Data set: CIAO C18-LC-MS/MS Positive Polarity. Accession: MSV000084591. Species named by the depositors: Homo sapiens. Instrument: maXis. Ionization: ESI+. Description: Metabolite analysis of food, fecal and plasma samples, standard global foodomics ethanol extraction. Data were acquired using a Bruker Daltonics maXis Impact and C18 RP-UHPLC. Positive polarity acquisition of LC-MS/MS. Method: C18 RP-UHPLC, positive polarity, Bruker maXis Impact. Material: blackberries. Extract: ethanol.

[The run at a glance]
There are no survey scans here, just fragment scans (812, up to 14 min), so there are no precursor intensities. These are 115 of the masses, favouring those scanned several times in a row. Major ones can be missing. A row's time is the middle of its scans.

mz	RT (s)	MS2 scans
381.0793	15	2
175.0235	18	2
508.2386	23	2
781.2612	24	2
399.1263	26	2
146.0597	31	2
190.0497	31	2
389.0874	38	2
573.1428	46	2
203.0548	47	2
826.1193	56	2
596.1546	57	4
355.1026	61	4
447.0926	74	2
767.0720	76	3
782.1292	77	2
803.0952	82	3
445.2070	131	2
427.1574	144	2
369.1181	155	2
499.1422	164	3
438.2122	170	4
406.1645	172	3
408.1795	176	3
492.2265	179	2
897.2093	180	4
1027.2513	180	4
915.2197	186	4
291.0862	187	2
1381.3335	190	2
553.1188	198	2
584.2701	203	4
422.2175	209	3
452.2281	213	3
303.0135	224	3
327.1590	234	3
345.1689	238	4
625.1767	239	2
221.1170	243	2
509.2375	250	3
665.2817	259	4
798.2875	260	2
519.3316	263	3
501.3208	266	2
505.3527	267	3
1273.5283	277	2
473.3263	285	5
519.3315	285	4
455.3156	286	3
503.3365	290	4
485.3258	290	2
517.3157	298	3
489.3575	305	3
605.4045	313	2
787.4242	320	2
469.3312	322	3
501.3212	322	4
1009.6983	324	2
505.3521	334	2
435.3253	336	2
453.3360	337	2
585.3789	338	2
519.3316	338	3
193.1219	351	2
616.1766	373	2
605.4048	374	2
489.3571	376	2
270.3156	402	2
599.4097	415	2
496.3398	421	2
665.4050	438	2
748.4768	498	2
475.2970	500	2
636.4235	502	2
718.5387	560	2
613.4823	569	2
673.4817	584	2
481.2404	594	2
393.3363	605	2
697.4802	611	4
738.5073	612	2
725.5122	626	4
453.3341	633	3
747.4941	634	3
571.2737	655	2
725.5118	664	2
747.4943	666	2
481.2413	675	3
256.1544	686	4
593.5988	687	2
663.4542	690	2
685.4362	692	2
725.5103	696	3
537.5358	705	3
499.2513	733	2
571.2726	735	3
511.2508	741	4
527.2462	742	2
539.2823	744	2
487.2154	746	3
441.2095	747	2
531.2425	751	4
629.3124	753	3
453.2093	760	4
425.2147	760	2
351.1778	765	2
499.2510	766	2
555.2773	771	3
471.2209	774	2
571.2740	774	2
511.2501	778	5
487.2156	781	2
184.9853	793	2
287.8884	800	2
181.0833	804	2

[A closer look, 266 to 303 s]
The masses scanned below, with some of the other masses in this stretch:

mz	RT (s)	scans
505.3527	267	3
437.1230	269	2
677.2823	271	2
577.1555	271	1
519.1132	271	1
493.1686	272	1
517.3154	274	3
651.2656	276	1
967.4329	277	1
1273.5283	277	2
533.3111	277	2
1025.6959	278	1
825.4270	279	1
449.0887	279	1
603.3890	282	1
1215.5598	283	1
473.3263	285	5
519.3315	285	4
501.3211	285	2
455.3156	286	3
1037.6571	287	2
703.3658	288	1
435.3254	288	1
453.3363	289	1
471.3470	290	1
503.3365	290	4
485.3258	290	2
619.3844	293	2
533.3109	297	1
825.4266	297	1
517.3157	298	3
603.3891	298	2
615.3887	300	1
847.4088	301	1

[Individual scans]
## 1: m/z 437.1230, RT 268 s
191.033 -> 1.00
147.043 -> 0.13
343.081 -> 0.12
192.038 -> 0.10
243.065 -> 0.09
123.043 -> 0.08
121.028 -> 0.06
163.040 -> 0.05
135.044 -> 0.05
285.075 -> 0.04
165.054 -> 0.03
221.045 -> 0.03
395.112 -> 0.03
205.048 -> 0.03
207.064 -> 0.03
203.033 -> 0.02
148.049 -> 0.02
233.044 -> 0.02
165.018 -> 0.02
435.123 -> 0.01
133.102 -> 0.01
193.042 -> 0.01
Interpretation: Ion C24H21O8+, likely [M+H]+ of C24H20O8; structure open. Class: Flavonoids.
Peak formulas, by exact mass: 121.028 C7H5O2+; 135.044 C8H7O2+; 147.043 C9H7O2+; 163.040 C9H7O3+; 191.033 C10H7O4+; 243.065 C14H11O4+; 285.075 C16H13O5+; 343.081 C18H15O7+

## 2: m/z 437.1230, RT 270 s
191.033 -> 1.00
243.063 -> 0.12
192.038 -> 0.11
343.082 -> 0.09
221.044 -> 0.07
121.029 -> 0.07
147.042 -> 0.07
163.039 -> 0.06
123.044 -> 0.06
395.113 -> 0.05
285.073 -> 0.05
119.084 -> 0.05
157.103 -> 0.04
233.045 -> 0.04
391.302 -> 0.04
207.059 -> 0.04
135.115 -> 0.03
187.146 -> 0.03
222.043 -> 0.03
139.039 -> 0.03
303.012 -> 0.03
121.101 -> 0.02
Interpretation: Best ion formula, uncertain: C24H21O8+. This spectrum alone may not be enough to confirm it.
Peak formulas, by exact mass: 119.084 C9H11+; 121.029 C7H5O2+; 163.039 C9H7O3+; 191.033 C10H7O4+; 221.044 C11H9O5+; 395.113 C22H19O7+

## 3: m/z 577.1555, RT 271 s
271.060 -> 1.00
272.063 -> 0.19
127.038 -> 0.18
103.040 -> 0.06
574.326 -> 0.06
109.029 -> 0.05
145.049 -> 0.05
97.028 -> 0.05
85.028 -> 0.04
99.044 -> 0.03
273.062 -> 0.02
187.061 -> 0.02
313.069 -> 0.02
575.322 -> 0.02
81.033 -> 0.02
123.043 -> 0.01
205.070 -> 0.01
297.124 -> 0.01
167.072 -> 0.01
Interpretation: Ion C27H29O14+, likely [M+H]+ of C27H28O14; structure open. Class: Flavonoids.
Possible structures for C27H28O14 [M+H]+ (probability): Chamaemeloside, CC(O)(CC(=O)O)CC(=O)OCC1OC(Oc2cc(O)c3c(=O)cc(-c4ccc(O)cc4)oc3c2)C(O)C(O)C1O, p=0.46; not listed, p=0.54
Peak formulas, by exact mass: 97.028 C5H5O2+; 103.040 C4H7O3+; 109.029 C6H5O2+; 127.038 C6H7O3+; 145.049 C6H9O4+; 271.060 C15H11O5+

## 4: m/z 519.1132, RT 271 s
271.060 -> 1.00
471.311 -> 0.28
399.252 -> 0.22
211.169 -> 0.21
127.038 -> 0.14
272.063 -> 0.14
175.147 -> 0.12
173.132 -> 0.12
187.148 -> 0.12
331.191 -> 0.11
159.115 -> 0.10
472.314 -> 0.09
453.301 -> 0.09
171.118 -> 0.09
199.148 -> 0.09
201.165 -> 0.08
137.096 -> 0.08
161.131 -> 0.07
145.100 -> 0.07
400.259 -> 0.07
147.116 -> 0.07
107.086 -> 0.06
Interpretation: Ion C24H23O13+, likely [M+H]+ of C24H22O13; structure open.
Peak formulas, by exact mass: 107.086 C8H11+; 127.038 C6H7O3+; 137.096 C9H13O+; 145.100 C11H13+; 147.116 C11H15+; 161.131 C12H17+; 173.132 C13H17+; 271.060 C15H11O5+

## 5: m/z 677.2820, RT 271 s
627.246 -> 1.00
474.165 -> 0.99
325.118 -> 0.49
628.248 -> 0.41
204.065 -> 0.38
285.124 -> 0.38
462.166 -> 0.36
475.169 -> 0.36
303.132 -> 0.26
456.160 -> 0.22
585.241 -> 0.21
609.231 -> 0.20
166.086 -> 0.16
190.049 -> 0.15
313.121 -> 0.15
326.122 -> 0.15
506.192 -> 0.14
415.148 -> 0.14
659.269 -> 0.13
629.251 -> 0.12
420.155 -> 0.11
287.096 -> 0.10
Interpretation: Ion C35H41N4O10+, likely [M+H]+ of C35H40N4O10; structure open. Class: Tetrapyrroles and derivatives.
Possible structures for C35H40N4O10 [M+H]+ (probability): Ep-PxB-3, COC(=O)C1C(=O)c2c([nH]c(Cc3[nH]c(C=O)c(C)c3CCO)c2C)C1c1[nH]c(C=C2NC(=O)C(C(O)CO)=C2C)c(C)c1CCC(=O)O (in silico), p=0.11; not listed, p=0.89
Peak formulas, by exact mass: 166.086 C9H12NO2+; 190.049 C10H8NO3+; 204.065 C11H10NO3+; 287.096 C9H19O10+; 303.132 C16H19N2O4+; 313.121 C22H17O2+; 325.118 C18H17N2O4+; 415.148 C21H23N2O7+; 420.155 C23H22N3O5+; 456.160 C19H26N3O10+; 474.165 C26H24N3O6+; 506.192 C27H28N3O7+; 585.241 C30H37N2O10+; 609.231 C34H33N4O7+; 627.246 C34H35N4O8+; 659.269 C35H39N4O9+

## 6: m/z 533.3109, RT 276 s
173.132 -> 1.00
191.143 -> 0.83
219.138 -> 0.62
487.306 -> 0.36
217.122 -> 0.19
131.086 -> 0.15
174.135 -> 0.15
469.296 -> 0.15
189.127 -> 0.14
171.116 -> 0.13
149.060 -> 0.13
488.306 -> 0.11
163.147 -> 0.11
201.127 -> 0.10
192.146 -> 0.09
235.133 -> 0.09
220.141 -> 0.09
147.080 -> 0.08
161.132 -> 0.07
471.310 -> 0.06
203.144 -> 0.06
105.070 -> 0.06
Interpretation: Ion formula C30H45O8+; adduct and structure open.
Peak formulas, by exact mass: 105.070 C8H9+; 131.086 C10H11+; 147.080 C10H11O+; 149.060 C9H9O2+; 161.132 C12H17+; 163.147 C12H19+; 171.116 C13H15+; 173.132 C13H17+; 189.127 C13H17O+; 191.143 C13H19O+; 201.127 C14H17O+; 203.144 C14H19O+; 217.122 C14H17O2+; 219.138 C14H19O2+; 235.133 C14H19O3+; 471.310 C29H43O5+; 487.306 C29H43O6+

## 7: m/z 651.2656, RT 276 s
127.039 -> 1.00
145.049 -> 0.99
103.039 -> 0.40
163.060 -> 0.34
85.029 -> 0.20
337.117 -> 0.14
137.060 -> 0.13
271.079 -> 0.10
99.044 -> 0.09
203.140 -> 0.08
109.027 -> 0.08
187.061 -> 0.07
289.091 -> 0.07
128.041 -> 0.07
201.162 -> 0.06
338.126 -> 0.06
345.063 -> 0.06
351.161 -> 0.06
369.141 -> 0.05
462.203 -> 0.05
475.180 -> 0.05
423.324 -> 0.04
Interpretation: Best ion formula, uncertain: C32H43O14+.
Peak formulas, by exact mass: 99.044 C5H7O2+; 103.039 C4H7O3+; 127.039 C6H7O3+; 137.060 C8H9O2+; 145.049 C6H9O4+; 163.060 C6H11O5+; 289.091 C12H17O8+; 475.180 C21H31O12+

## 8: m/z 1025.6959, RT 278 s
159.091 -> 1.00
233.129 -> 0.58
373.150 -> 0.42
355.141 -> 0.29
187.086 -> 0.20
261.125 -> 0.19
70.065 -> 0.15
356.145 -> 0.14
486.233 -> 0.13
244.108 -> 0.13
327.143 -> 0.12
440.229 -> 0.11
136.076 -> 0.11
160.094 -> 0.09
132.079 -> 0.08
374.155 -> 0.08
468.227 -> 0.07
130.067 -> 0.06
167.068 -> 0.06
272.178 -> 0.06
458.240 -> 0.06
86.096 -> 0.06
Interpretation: Small ions: 159.091 C10H11N2+, 86.096 C5H12N+, 70.065 C4H8N+. Commonly read as 159.091 (tryptophan immonium), though other structures fit. No formula scored well. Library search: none.

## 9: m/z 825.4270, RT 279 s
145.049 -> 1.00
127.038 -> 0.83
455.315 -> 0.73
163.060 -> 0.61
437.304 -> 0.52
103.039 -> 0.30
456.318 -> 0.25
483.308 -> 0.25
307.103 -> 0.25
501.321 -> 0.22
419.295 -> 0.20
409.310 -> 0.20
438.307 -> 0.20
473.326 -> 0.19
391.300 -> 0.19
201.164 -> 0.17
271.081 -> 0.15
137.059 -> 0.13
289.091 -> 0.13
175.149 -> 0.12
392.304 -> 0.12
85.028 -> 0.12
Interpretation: Ion C42H65O16+, likely [M+H]+ of C42H64O16; structure open.
Peak formulas, by exact mass: 85.028 C4H5O2+; 103.039 C4H7O3+; 127.038 C6H7O3+; 137.059 C8H9O2+; 145.049 C6H9O4+; 163.060 C6H11O5+; 201.164 C15H21+; 271.081 C12H15O7+; 289.091 C12H17O8+; 409.310 C28H41O2+; 419.295 C29H39O2+; 437.304 C29H41O3+; 455.315 C29H43O4+; 473.326 C29H45O5+; 483.308 C30H43O5+; 501.321 C30H45O6+

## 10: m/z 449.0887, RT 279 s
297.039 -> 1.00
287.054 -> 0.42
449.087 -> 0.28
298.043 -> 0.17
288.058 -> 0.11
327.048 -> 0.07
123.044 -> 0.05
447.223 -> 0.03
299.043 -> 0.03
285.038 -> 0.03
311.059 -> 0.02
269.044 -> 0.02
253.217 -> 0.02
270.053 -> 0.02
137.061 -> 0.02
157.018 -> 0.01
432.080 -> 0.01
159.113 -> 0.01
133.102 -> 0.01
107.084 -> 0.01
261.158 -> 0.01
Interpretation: Likely Mururin A, O=c1cc2oc3cc4c(c5oc(O)cc(c2cc1O)c35)CC(O)C(c1ccc(O)c(O)c1)O4 (C24H16O9, [M+H]+). Class: Flavonoids.
Possible structures for C24H16O9 [M+H]+ (probability): Mururin A, O=c1cc2oc3cc4c(c5oc(O)cc(c2cc1O)c35)CC(O)C(c1ccc(O)c(O)c1)O4, p=0.76; not listed, p=0.24
Peak formulas, by exact mass: 287.054 C15H11O6+; 297.039 C16H9O6+; 449.087 C24H17O9+ precursor

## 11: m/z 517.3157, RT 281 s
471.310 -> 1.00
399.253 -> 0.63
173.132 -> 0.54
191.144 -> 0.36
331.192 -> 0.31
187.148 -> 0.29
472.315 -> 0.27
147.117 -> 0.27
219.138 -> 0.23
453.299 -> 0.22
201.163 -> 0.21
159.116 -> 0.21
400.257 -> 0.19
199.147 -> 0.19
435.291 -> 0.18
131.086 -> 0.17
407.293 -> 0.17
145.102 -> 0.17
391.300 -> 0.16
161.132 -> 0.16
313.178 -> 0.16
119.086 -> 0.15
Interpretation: Ion C30H45O7+, likely [M+H]+ of C30H44O7; structure open.
Peak formulas, by exact mass: 119.086 C9H11+; 131.086 C10H11+; 145.102 C11H13+; 147.117 C11H15+; 159.116 C12H15+; 161.132 C12H17+; 173.132 C13H17+; 187.148 C14H19+; 201.163 C15H21+; 219.138 C14H19O2+; 391.300 C28H39O+; 399.253 C25H35O4+; 407.293 C28H39O2+; 453.299 C29H41O4+; 471.310 C29H43O5+

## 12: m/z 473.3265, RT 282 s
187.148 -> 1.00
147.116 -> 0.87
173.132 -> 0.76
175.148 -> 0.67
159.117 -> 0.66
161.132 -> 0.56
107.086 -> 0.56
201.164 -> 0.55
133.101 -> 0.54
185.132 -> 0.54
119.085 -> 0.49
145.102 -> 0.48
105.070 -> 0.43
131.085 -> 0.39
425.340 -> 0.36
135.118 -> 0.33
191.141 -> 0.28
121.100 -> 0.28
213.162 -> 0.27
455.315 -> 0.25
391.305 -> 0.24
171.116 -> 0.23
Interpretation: Ion C29H45O5+, likely [M+H]+ of C29H44O5; structure open.
Peak formulas, by exact mass: 105.070 C8H9+; 107.086 C8H11+; 119.085 C9H11+; 121.100 C9H13+; 131.085 C10H11+; 133.101 C10H13+; 145.102 C11H13+; 147.116 C11H15+; 159.117 C12H15+; 161.132 C12H17+; 171.116 C13H15+; 173.132 C13H17+; 175.148 C13H19+; 185.132 C14H17+; 187.148 C14H19+; 455.315 C29H43O4+

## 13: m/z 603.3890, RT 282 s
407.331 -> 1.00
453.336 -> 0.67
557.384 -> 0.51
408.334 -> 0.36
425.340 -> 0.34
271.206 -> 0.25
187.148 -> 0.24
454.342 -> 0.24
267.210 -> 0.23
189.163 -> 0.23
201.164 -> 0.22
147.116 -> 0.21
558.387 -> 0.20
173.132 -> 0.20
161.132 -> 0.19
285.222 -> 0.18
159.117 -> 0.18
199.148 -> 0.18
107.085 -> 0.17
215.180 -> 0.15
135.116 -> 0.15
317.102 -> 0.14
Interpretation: Ion C35H55O8+, likely [M+H]+ of C35H54O8; structure open.
Peak formulas, by exact mass: 107.085 C8H11+; 135.116 C10H15+; 147.116 C11H15+; 159.117 C12H15+; 161.132 C12H17+; 173.132 C13H17+; 187.148 C14H19+; 189.163 C14H21+; 199.148 C15H19+; 201.164 C15H21+; 215.180 C16H23+; 267.210 C20H27+; 317.102 C17H17O6+; 407.331 C29H43O+; 425.340 C29H45O2+; 453.336 C30H45O3+; 557.384 C34H53O6+

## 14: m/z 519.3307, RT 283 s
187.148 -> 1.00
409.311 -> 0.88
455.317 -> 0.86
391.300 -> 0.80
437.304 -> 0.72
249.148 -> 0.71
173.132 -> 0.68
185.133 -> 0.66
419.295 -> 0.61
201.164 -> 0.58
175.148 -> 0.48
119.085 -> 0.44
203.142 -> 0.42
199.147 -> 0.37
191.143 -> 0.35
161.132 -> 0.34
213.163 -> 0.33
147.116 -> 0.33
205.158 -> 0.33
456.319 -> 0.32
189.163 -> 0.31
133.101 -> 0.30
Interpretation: [M+H]+ of C30H46O7; a weak lead is CC1(C)CCC2(C(=O)O)CCC3(C)C(=CCC4C5(C)CC(O)C(O)C(C)(C(=O)O)C5CCC43C)C2C1O or something close to it. Class: Prenol lipids.
Peak formulas, by exact mass: 119.085 C9H11+; 133.101 C10H13+; 147.116 C11H15+; 161.132 C12H17+; 173.132 C13H17+; 175.148 C13H19+; 185.133 C14H17+; 187.148 C14H19+; 189.163 C14H21+; 191.143 C13H19O+; 199.147 C15H19+; 201.164 C15H21+; 203.142 C14H19O+; 205.158 C14H21O+; 213.163 C16H21+; 249.148 C15H21O3+; 391.300 C28H39O+; 409.311 C28H41O2+; 419.295 C29H39O2+; 437.304 C29H41O3+

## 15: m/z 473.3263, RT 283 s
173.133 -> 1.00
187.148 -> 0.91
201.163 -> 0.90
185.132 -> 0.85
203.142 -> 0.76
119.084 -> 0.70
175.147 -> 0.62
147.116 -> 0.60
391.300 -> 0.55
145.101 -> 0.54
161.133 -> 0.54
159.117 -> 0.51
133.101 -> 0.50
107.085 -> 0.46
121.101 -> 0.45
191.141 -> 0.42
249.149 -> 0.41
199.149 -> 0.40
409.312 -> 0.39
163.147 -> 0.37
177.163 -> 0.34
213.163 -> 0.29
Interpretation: Ion C29H45O5+, likely [M+H]+ of C29H44O5; structure open.
Peak formulas, by exact mass: 107.085 C8H11+; 119.084 C9H11+; 121.101 C9H13+; 133.101 C10H13+; 145.101 C11H13+; 147.116 C11H15+; 159.117 C12H15+; 161.133 C12H17+; 163.147 C12H19+; 173.133 C13H17+; 175.147 C13H19+; 177.163 C13H21+; 185.132 C14H17+; 187.148 C14H19+; 201.163 C15H21+; 203.142 C14H19O+; 213.163 C16H21+; 249.149 C15H21O3+; 391.300 C28H39O+

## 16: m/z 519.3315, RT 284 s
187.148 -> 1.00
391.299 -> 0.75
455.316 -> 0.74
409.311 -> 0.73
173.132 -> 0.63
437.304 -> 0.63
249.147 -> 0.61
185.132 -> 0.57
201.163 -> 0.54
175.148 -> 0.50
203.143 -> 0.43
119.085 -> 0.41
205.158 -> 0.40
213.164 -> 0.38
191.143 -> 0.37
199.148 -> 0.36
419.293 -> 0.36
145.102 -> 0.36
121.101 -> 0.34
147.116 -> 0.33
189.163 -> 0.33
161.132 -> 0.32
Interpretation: [M+H]+ of C30H46O7; a weak lead is CC1(C)CCC2(C(=O)O)CCC3(C)C(=CCC4C5(C)CC(O)C(O)C(C)(C(=O)O)C5CCC43C)C2C1O or something close to it. Class: Prenol lipids.
Possible structures for C30H46O7 [M+H]+ (probability): CC1(C)CCC2(C(=O)O)CCC3(C)C(=CCC4C5(C)CC(O)C(O)C(C)(C(=O)O)C5CCC43C)C2C1O, p=0.06; Corosin, CC1CCC2(C(=O)O)CCC3(C)C(=CCC4C5(C)CC(O)C(O)C(C)(C(=O)O)C5CCC43C)C2C1(C)O, p=0.04; not listed, p=0.90
Peak formulas, by exact mass: 119.085 C9H11+; 121.101 C9H13+; 145.102 C11H13+; 147.116 C11H15+; 161.132 C12H17+; 173.132 C13H17+; 175.148 C13H19+; 185.132 C14H17+; 187.148 C14H19+; 189.163 C14H21+; 191.143 C13H19O+; 199.148 C15H19+; 201.163 C15H21+; 203.143 C14H19O+; 205.158 C14H21O+; 213.164 C16H21+; 249.147 C15H21O3+; 391.299 C28H39O+; 419.293 C29H39O2+; 437.304 C29H41O3+; 455.316 C29H43O4+

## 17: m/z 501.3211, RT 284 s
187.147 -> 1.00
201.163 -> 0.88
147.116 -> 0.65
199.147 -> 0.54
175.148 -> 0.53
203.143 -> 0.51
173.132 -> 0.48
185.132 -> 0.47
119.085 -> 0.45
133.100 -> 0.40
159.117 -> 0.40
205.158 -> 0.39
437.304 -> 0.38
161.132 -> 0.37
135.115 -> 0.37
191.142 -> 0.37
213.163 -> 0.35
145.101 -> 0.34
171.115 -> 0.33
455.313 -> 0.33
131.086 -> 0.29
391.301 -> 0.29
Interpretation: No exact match. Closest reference: ilexgeninA, CC1CCC2(C(=O)O)CCC3(C)C(=CCC4C5(C)CCC(O)C(C)(C(=O)O)C5CCC43C)C2C1(C)O ([M+H]+ 503.3367), shifted by -2.0157 (-H2). 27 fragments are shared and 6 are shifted. So [M+H]+ of C30H44O6. The link is tentative.
Peak formulas, by exact mass: 119.085 C9H11+; 133.100 C10H13+; 145.101 C11H13+; 147.116 C11H15+; 159.117 C12H15+; 161.132 C12H17+; 173.132 C13H17+; 175.148 C13H19+; 185.132 C14H17+; 187.147 C14H19+; 191.142 C13H19O+; 199.147 C15H19+; 201.163 C15H21+; 213.163 C16H21+; 437.304 C29H41O3+

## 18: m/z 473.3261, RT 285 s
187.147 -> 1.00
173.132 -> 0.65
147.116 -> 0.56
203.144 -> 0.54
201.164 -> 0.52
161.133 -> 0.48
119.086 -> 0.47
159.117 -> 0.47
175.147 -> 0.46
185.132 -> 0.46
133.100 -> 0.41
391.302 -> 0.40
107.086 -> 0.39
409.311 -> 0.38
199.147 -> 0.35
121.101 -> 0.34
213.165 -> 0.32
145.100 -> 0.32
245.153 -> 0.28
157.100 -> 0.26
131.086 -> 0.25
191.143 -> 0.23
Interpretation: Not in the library, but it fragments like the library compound (C=C(C)C1CCC2(C(=O)O)CCC3(C)C(CCC4C5(C)CCC(=O)C(C)(C)C5C(O)CC43C)C12) offset by +1.9793 = +O -CH2. 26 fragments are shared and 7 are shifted. Ion C29H45O5+, neutral C29H44O5. The formula is firmer than the structure.
Peak formulas, by exact mass: 107.086 C8H11+; 119.086 C9H11+; 121.101 C9H13+; 131.086 C10H11+; 147.116 C11H15+; 157.100 C12H13+; 159.117 C12H15+; 161.133 C12H17+; 173.132 C13H17+; 175.147 C13H19+; 185.132 C14H17+; 187.147 C14H19+; 191.143 C13H19O+; 199.147 C15H19+; 201.164 C15H21+

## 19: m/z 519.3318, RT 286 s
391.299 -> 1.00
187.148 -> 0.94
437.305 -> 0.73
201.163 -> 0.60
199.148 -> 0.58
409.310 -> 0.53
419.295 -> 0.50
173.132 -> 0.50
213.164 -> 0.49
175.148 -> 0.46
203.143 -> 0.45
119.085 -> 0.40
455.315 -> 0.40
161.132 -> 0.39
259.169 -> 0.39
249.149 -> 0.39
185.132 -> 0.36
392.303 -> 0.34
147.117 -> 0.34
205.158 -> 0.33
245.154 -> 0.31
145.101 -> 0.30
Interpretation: Ion formula C30H47O7+; adduct and structure open. Class: Prenol lipids.
Peak formulas, by exact mass: 119.085 C9H11+; 145.101 C11H13+; 147.117 C11H15+; 161.132 C12H17+; 173.132 C13H17+; 175.148 C13H19+; 185.132 C14H17+; 187.148 C14H19+; 199.148 C15H19+; 201.163 C15H21+; 203.143 C14H19O+; 205.158 C14H21O+; 213.164 C16H21+; 245.154 C16H21O2+; 249.149 C15H21O3+; 259.169 C17H23O2+; 391.299 C28H39O+; 409.310 C28H41O2+; 419.295 C29H39O2+; 437.305 C29H41O3+; 455.315 C29H43O4+

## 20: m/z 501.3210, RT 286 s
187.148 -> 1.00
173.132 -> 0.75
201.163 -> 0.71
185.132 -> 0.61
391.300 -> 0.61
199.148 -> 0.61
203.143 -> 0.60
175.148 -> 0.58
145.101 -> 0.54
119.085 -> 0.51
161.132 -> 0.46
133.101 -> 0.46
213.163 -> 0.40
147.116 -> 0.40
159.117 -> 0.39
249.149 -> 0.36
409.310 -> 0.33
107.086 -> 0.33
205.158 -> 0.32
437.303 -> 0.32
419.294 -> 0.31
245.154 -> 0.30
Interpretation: Ion formula C30H45O6+; adduct and structure open. Class: Prenol lipids.
Peak formulas, by exact mass: 107.086 C8H11+; 119.085 C9H11+; 133.101 C10H13+; 145.101 C11H13+; 147.116 C11H15+; 159.117 C12H15+; 161.132 C12H17+; 173.132 C13H17+; 175.148 C13H19+; 185.132 C14H17+; 187.148 C14H19+; 199.148 C15H19+; 201.163 C15H21+; 203.143 C14H19O+; 205.158 C14H21O+; 213.163 C16H21+; 245.154 C16H21O2+; 391.300 C28H39O+; 409.310 C28H41O2+; 419.294 C29H39O2+; 437.303 C29H41O3+

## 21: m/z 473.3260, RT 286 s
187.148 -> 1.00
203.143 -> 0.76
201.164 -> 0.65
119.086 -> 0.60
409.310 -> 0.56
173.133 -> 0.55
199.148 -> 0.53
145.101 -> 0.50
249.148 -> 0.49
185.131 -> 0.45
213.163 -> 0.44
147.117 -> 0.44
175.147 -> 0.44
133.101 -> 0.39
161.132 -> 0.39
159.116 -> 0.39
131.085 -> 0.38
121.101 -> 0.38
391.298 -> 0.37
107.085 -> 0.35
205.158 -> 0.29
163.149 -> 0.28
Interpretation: Ion formula C29H45O5+; adduct and structure open. Class: Prenol lipids.
Peak formulas, by exact mass: 107.085 C8H11+; 119.086 C9H11+; 121.101 C9H13+; 131.085 C10H11+; 133.101 C10H13+; 145.101 C11H13+; 147.117 C11H15+; 159.116 C12H15+; 161.132 C12H17+; 163.149 C12H19+; 173.133 C13H17+; 175.147 C13H19+; 187.148 C14H19+; 199.148 C15H19+; 201.164 C15H21+; 203.143 C14H19O+; 205.158 C14H21O+; 213.163 C16H21+; 249.148 C15H21O3+; 391.298 C28H39O+; 409.310 C28H41O2+

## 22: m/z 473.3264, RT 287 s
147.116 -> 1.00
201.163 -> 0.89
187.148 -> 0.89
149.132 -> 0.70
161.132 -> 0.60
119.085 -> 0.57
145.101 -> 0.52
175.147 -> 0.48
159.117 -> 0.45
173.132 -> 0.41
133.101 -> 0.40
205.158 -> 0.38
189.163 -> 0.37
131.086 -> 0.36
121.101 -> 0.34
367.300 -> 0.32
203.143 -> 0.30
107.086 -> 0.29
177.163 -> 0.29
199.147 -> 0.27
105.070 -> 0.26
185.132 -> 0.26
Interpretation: Ion formula C29H45O5+; adduct and structure open. Class: Prenol lipids.
Peak formulas, by exact mass: 105.070 C8H9+; 107.086 C8H11+; 119.085 C9H11+; 121.101 C9H13+; 131.086 C10H11+; 133.101 C10H13+; 145.101 C11H13+; 147.116 C11H15+; 149.132 C11H17+; 159.117 C12H15+; 161.132 C12H17+; 173.132 C13H17+; 175.147 C13H19+; 177.163 C13H21+; 185.132 C14H17+; 187.148 C14H19+; 189.163 C14H21+; 199.147 C15H19+; 201.163 C15H21+; 203.143 C14H19O+; 205.158 C14H21O+; 367.300 C26H39O+

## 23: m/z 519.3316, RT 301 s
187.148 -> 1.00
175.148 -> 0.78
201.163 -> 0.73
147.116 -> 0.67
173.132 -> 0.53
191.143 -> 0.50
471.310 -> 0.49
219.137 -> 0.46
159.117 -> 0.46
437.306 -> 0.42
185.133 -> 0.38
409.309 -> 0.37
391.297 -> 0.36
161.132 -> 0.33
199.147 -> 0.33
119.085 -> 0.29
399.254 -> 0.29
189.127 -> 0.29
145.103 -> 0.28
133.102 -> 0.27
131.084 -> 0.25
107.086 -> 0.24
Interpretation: [M+H]+ of C30H46O7; a weak lead is CC1(C)CCC2(C(=O)O)CCC3(C)C(=CCC4C5(C)CC(O)C(O)C(C)(C(=O)O)C5CCC43C)C2C1O or something close to it. Class: Prenol lipids.
Peak formulas, by exact mass: 119.085 C9H11+; 133.102 C10H13+; 147.116 C11H15+; 159.117 C12H15+; 161.132 C12H17+; 173.132 C13H17+; 175.148 C13H19+; 185.133 C14H17+; 187.148 C14H19+; 189.127 C13H17O+; 191.143 C13H19O+; 199.147 C15H19+; 201.163 C15H21+; 219.137 C14H19O2+; 399.254 C25H35O4+; 409.309 C28H41O2+; 471.310 C29H43O5+

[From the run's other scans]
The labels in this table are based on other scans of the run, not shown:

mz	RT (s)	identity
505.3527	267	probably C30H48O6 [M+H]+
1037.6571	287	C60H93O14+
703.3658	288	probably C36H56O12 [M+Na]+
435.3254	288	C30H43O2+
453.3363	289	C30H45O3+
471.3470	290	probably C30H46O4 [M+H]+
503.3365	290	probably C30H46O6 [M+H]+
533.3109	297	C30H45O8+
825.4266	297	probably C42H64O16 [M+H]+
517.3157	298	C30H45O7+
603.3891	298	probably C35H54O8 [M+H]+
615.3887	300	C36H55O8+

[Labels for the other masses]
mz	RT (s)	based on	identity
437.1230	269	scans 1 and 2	probably C24H20O8 [M+H]+
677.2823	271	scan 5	probably C35H40N4O10 [M+H]+
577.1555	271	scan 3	probably C27H28O14 [M+H]+
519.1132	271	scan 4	probably C24H22O13 [M+H]+
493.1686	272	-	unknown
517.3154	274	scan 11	probably C30H44O7 [M+H]+
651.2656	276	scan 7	tentatively C32H43O14+
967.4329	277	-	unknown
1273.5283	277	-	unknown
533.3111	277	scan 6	C30H45O8+
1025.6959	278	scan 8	unknown
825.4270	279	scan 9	probably C42H64O16 [M+H]+
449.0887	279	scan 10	likely Mururin A, C24H16O9 [M+H]+
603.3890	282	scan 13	probably C35H54O8 [M+H]+
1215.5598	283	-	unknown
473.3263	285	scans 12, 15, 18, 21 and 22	probably C29H44O5 [M+H]+
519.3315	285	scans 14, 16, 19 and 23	tentatively CC1(C)CCC2(C(=O)O)CCC3(C)C(=CCC4C5(C)CC(O)C(O)C(C)(C(=O)O)C5CCC43C)C2C1O or an isomer, C30H46O7 [M+H]+
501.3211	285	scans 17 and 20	probably C30H44O6 [M+H]+
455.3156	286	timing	probably [M+H-H2O]+ of the molecule that gives 473.3263 (C29H44O5)
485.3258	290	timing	probably [M+H-H2O]+ of the molecule that gives 503.3365 (C30H46O6)
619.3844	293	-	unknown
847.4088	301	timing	probably [M+Na]+ of the molecule that gives 825.4266 (C42H64O16)

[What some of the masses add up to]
- At 285 s, 2 masses probably come from one molecule, C29H44O5: 473.3263 [M+H]+ and 455.3156 [M+H-H2O]+.
- At 290 s, 2 masses probably come from one molecule, C30H46O6: 503.3365 [M+H]+ and 485.3258 [M+H-H2O]+.
- At 297 s, 2 masses probably come from one molecule, C42H64O16: 825.4266 [M+H]+ and 847.4088 [M+Na]+.